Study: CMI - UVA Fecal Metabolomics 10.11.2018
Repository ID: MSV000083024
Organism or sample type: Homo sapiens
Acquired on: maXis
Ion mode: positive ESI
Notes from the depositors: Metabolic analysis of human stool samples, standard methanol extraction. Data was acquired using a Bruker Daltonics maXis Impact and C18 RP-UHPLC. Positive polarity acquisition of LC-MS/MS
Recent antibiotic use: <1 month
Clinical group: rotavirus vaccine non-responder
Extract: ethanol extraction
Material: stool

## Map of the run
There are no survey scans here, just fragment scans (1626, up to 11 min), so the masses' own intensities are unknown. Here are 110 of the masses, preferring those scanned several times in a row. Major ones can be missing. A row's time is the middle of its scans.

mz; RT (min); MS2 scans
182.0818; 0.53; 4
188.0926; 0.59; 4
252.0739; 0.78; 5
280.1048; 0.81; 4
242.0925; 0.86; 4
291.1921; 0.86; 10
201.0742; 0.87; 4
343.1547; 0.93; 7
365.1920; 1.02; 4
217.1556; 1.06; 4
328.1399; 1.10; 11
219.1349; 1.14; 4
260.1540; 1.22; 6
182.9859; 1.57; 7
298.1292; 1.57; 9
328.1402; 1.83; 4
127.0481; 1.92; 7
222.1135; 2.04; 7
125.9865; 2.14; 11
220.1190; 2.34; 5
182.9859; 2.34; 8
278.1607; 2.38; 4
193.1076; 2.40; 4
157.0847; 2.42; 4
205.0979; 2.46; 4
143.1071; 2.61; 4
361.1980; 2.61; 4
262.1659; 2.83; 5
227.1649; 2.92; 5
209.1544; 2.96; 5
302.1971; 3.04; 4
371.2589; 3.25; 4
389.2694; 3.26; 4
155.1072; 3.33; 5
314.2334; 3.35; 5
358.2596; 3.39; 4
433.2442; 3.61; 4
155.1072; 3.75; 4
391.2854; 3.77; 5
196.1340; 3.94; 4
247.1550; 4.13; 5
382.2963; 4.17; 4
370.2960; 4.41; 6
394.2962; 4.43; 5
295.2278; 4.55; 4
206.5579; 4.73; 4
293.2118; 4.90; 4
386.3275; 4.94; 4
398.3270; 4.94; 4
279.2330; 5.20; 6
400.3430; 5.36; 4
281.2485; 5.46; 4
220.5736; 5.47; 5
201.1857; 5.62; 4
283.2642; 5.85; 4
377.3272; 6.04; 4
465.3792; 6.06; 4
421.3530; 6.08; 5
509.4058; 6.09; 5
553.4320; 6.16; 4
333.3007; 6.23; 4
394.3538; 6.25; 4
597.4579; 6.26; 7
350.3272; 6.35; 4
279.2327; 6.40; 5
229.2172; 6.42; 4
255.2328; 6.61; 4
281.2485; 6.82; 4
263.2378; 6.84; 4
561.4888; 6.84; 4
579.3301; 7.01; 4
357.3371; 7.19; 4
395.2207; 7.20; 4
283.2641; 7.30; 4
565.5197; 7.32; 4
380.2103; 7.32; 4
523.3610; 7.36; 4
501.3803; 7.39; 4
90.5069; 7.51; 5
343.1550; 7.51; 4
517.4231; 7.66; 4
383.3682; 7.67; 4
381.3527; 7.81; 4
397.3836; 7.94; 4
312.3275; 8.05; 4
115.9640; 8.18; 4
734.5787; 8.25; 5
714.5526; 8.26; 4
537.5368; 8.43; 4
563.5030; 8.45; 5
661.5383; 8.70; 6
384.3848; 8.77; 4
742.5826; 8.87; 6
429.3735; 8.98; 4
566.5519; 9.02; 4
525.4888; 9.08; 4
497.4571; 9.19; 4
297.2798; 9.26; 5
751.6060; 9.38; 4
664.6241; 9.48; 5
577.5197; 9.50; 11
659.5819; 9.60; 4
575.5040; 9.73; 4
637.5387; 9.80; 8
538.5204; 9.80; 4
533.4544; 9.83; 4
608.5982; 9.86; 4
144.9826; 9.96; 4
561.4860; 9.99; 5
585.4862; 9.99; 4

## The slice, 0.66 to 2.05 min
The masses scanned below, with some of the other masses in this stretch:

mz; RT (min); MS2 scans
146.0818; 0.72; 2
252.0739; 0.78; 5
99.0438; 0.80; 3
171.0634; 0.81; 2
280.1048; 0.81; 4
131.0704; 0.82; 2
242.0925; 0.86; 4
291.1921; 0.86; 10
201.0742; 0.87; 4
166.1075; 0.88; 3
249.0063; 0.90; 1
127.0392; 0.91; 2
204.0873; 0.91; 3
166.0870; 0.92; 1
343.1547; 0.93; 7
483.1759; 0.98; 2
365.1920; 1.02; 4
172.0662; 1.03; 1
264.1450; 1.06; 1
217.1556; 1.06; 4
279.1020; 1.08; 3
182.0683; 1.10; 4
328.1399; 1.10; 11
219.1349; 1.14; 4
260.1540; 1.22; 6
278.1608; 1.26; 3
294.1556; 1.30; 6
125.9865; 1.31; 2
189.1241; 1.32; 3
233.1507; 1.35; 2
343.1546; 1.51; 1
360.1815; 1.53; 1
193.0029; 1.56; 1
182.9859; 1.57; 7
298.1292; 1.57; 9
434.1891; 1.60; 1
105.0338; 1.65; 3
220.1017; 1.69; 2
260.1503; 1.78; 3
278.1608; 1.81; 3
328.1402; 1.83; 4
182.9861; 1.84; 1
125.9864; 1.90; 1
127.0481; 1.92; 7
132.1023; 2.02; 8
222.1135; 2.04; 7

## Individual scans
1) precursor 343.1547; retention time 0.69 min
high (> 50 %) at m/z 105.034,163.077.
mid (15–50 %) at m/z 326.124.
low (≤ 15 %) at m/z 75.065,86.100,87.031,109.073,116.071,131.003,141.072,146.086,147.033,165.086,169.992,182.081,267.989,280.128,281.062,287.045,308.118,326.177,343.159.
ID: Ion formula C20H23O5+; adduct and structure open.

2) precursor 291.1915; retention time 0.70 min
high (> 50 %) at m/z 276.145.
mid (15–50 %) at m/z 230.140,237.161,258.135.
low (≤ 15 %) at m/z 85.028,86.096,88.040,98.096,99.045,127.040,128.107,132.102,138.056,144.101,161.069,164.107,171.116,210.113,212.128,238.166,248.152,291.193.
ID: Small ions: 132.102 C6H14NO2+, 128.107 C7H14NO+, 88.040 C3H6NO2+, 86.096 C5H12N+.

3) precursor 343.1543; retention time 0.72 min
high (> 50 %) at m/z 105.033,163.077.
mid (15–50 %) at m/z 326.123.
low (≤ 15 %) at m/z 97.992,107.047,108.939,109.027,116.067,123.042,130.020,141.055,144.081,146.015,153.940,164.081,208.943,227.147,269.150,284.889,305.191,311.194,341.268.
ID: Likely Di(propylene glycol) dibenzoate, CC(COCC(C)OC(=O)c1ccccc1)OC(=O)c1ccccc1 or a close isomer (C20H22O5, [M+H]+).

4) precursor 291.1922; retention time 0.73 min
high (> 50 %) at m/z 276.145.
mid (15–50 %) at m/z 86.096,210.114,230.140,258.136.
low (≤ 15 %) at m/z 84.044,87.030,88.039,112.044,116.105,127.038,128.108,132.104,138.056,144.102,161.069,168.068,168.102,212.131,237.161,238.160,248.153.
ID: Losses from the precursor: 3 H2O to 237.161. Small ions: 88.039 C3H6NO2+, 84.044 C4H6NO+.

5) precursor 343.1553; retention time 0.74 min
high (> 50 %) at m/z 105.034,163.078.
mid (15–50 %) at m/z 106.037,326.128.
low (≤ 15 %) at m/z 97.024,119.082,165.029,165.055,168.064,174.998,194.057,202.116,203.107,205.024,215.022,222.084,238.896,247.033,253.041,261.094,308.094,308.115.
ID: Tentative composition C20H23O5+. Some main peaks are unassigned, so the spectrum may be mixed.

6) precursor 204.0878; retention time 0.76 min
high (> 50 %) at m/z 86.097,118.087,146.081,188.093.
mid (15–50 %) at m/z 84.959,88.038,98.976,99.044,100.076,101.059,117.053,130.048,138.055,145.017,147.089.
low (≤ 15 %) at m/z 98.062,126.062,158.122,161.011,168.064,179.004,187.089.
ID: Tentative composition C8H14NO5+. A better scan would help confirm this. Estimated probability 0.86.
Fragment ions: 86.097: C5H12N+; 99.044: C5H7O2+; 100.076: C5H10NO+; 118.087: C5H12NO2+ (C3H2O3 lost); 138.055: C7H8NO2+; 146.081: C6H12NO3+ (C2H2O2 lost)

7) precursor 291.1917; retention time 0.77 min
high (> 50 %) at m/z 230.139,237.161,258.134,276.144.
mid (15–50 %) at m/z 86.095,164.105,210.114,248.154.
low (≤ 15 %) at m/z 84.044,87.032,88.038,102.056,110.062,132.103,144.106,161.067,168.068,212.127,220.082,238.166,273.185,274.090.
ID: Losses from the precursor: 3 H2O to 237.161. Small ions: 132.103 C6H14NO2+, 102.056 C4H8NO2+.

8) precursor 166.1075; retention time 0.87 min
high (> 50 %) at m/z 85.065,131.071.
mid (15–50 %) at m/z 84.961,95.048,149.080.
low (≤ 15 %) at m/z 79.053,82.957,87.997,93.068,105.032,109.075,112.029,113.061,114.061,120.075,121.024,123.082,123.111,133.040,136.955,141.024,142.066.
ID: Ion formula C6H16NO4+; adduct and structure open. Estimated probability 0.97.
Fragment ions: 85.065: C5H9O+; 131.071: C6H11O3+ (H2O + NH3 lost); 149.080: C6H13O4+ (NH3 lost)

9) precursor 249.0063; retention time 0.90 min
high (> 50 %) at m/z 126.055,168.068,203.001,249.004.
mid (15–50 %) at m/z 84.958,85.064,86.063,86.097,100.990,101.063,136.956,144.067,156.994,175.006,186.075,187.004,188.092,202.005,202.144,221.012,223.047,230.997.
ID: Losses from the precursor: CO to 221.012, CH2O2 to 203.001, C2H2O3 to 175.006.

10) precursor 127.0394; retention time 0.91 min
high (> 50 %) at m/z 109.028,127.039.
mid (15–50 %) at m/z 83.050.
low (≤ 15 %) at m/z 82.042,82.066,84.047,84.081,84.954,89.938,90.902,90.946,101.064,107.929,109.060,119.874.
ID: Ion formula C6H7O3+; adduct and structure open. Estimated probability 0.99.
Fragment ions: 83.050: C5H7O+ (CO2 lost); 109.028: C6H5O2+ (H2O lost); 127.039: precursor

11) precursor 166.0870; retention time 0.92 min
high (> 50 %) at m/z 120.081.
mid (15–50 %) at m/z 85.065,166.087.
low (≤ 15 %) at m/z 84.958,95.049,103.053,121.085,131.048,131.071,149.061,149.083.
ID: Likely formula C9H11NO2 ([M+H]+, ion C9H12NO2+). Estimated probability 1.00.
Fragment ions: 85.065: C5H9O+ (C4H3NO lost); 120.081: C8H10N+ (CH2O2 lost); 166.087: precursor

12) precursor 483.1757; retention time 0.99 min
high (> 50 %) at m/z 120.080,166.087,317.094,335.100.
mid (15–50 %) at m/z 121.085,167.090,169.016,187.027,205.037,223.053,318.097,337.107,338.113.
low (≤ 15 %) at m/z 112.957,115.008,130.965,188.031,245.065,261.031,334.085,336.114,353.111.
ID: Small ions: 120.080 C8H10N+.

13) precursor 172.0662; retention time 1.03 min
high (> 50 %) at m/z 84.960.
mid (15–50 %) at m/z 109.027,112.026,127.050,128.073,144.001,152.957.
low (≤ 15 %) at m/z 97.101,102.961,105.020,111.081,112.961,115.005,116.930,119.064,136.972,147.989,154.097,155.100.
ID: Small ions: 111.081 C7H11O+, 97.101 C7H13+.

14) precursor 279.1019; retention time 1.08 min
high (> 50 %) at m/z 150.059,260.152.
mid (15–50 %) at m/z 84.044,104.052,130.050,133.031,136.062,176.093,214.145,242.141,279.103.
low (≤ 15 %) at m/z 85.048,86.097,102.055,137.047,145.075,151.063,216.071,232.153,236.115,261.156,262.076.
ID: gamma-Glutamylmethionine, CSCCC(NC(=O)CCC(N)C(=O)O)C(=O)O or a close isomer (C10H18N2O5S, [M+H]+). Estimated probability 0.90.
Ranked candidates for C10H18N2O5S [M+H]+: 43% gamma-Glutamylmethionine, CSCCC(NC(=O)CCC(N)C(=O)O)C(=O)O; 57% none of these
Fragment ions: 84.044: C4H6NO+; 86.097: C5H12N+; 102.055: C4H8NO2+; 104.052: C4H10NS+; 130.050: C5H8NO3+; 133.031: C5H9O2S+; 150.059: C5H12NO2S+; 279.103: precursor

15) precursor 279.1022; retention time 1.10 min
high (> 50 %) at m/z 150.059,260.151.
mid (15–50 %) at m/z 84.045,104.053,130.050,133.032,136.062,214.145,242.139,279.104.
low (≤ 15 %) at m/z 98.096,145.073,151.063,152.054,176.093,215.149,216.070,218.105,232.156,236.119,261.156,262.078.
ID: gamma-Glutamylmethionine, CSCCC(NC(=O)CCC(N)C(=O)O)C(=O)O or a close isomer (C10H18N2O5S, [M+H]+). Estimated probability 0.90.
Ranked candidates for C10H18N2O5S [M+H]+: 44% gamma-Glutamylmethionine, CSCCC(NC(=O)CCC(N)C(=O)O)C(=O)O; 56% none of these
Fragment ions: 84.045: C4H6NO+; 98.096: C6H12N+; 104.053: C4H10NS+; 130.050: C5H8NO3+; 133.032: C5H9O2S+; 150.059: C5H12NO2S+; 152.054: C8H10NS+; 279.104: precursor

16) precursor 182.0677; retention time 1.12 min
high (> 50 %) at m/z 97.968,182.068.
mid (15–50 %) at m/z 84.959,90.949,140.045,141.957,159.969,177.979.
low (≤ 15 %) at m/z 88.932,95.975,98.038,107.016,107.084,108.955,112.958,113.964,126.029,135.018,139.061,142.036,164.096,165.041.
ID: Tentative composition C6H8N5O2+. The call may need more than this one scan. Some main peaks are unassigned, so the spectrum may be mixed.

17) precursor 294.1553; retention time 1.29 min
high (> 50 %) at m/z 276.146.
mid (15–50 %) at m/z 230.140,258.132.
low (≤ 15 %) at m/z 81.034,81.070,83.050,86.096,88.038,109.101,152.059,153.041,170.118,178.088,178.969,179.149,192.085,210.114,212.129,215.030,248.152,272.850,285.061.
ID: Ion formula C12H24NO7+; adduct and structure open. Estimated probability 0.99.
Fragment ions: 81.034: C5H5O+; 81.070: C6H9+; 83.050: C5H7O+; 86.096: C5H12N+; 109.101: C8H13+; 170.118: C9H16NO2+; 210.114: C11H16NO3+; 212.129: C11H18NO3+; 276.146: C12H22NO6+ (H2O lost)

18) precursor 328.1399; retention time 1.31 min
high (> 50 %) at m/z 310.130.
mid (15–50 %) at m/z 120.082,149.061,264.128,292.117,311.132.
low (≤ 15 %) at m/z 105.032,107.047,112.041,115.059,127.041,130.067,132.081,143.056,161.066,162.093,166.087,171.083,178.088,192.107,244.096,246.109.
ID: Likely formula C15H21NO7 ([M+H]+, ion C15H22NO7+). Estimated probability 0.97.
Ranked candidates for C15H21NO7 [M+H]+: 43% O=CC(NC(Cc1ccccc1)C(=O)O)C(O)C(O)C(O)CO; 57% none of these
Fragment ions: 120.082: C8H10N+; 132.081: C9H10N+; 149.061: C9H9O2+; 166.087: C9H12NO2+; 178.088: C10H12NO2+; 292.117: C15H18NO5+ (2 H2O lost); 310.130: C15H20NO6+ (H2O lost)

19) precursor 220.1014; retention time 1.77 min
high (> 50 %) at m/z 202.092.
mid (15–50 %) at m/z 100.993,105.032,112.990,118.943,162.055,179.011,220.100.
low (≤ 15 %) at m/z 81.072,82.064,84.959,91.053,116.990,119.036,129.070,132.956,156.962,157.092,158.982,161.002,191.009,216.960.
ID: Losses from the precursor: H2O to 202.092.

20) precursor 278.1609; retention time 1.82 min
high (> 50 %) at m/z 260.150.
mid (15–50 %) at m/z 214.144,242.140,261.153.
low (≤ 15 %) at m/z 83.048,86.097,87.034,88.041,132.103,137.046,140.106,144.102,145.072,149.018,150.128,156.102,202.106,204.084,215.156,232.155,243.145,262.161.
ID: Likely formula C12H23NO6 ([M+H]+, ion C12H24NO6+). Estimated probability 0.97.
Fragment ions: 86.097: C5H12N+; 132.103: C6H14NO2+; 140.106: C8H14NO+; 214.144: C11H20NO3+ (CH2O2 + H2O lost); 232.155: C11H22NO4+ (CH2O2 lost); 242.140: C12H20NO4+ (2 H2O lost); 260.150: C12H22NO5+ (H2O lost)

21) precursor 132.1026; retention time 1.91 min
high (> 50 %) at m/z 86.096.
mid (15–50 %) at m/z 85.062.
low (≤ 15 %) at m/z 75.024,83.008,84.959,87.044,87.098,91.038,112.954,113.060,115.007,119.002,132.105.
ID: Likely formula C6H13NO2 ([M+H]+, ion C6H14NO2+). Estimated probability 0.94. Likely class: Carboxylic acids and derivatives.
Fragment ions: 86.096: C5H12N+ (CH2O2 lost); 87.044: C4H7O2+ (C2H7N lost)

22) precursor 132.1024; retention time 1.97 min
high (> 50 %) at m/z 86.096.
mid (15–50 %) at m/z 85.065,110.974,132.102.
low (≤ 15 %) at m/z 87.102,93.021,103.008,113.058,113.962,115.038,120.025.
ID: Likely formula C6H13NO2 ([M+H]+, ion C6H14NO2+). Estimated probability 0.98.
Ranked candidates for C6H13NO2 [M+H]+: 21% Leucine, CC(C)CC(N)C(=O)O; 7% Isoleucine, CCC(C)C(N)C(=O)O; 72% none of these
Fragment ions: 85.065: C5H9O+ (CH5NO lost); 86.096: C5H12N+ (CH2O2 lost); 132.102: precursor

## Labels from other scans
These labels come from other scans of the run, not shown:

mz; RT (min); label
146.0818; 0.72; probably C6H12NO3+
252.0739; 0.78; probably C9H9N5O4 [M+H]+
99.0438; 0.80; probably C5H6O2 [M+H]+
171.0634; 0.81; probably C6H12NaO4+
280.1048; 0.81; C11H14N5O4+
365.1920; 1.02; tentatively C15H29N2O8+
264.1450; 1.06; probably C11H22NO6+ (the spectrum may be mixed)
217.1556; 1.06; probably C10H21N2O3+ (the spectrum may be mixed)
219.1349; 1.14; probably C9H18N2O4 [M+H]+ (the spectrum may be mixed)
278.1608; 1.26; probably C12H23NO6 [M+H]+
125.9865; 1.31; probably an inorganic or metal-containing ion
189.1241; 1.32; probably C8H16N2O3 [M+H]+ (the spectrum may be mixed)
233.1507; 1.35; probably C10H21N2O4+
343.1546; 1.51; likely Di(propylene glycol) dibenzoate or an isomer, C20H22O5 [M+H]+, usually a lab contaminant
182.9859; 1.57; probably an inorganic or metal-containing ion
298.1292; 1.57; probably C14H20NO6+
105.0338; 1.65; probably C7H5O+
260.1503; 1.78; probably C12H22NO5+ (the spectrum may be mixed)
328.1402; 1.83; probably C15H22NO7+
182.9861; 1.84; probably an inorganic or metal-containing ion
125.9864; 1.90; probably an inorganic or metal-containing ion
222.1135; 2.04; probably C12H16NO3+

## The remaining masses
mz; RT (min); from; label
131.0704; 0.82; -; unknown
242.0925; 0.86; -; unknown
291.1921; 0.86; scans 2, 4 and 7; unknown
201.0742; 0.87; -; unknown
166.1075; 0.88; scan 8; C6H16NO4+
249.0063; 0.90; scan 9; unknown
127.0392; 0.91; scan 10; C6H7O3+
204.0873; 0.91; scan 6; tentatively C8H14NO5+
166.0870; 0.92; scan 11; probably C9H11NO2 [M+H]+
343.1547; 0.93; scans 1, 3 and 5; likely Di(propylene glycol) dibenzoate or an isomer, C20H22O5 [M+H]+, usually a lab contaminant
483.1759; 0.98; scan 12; unknown
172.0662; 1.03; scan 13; unknown
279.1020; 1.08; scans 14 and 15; gamma-Glutamylmethionine or an isomer, C10H18N2O5S [M+H]+
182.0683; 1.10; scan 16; tentatively C6H8N5O2+ (the spectrum may be mixed)
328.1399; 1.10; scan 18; probably C15H21NO7 [M+H]+
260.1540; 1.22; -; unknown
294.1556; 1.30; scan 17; C12H24NO7+
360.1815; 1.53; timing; probably [M+NH4]+ of the molecule that gives 343.1546 (likely Di(propylene glycol) dibenzoate or an isomer), usually a lab contaminant
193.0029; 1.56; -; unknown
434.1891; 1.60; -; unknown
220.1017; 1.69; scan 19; unknown
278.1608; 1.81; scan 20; probably C12H23NO6 [M+H]+
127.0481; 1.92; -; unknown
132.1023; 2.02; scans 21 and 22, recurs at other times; probably C6H13NO2 [M+H]+ (perhaps background, or a peak's tail)

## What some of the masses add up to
- At 1.51 min, 2 masses probably come from one molecule, likely Di(propylene glycol) dibenzoate or an isomer (C20H22O5), usually a lab contaminant: 343.1546 [M+H]+ and 360.1815 [M+NH4]+.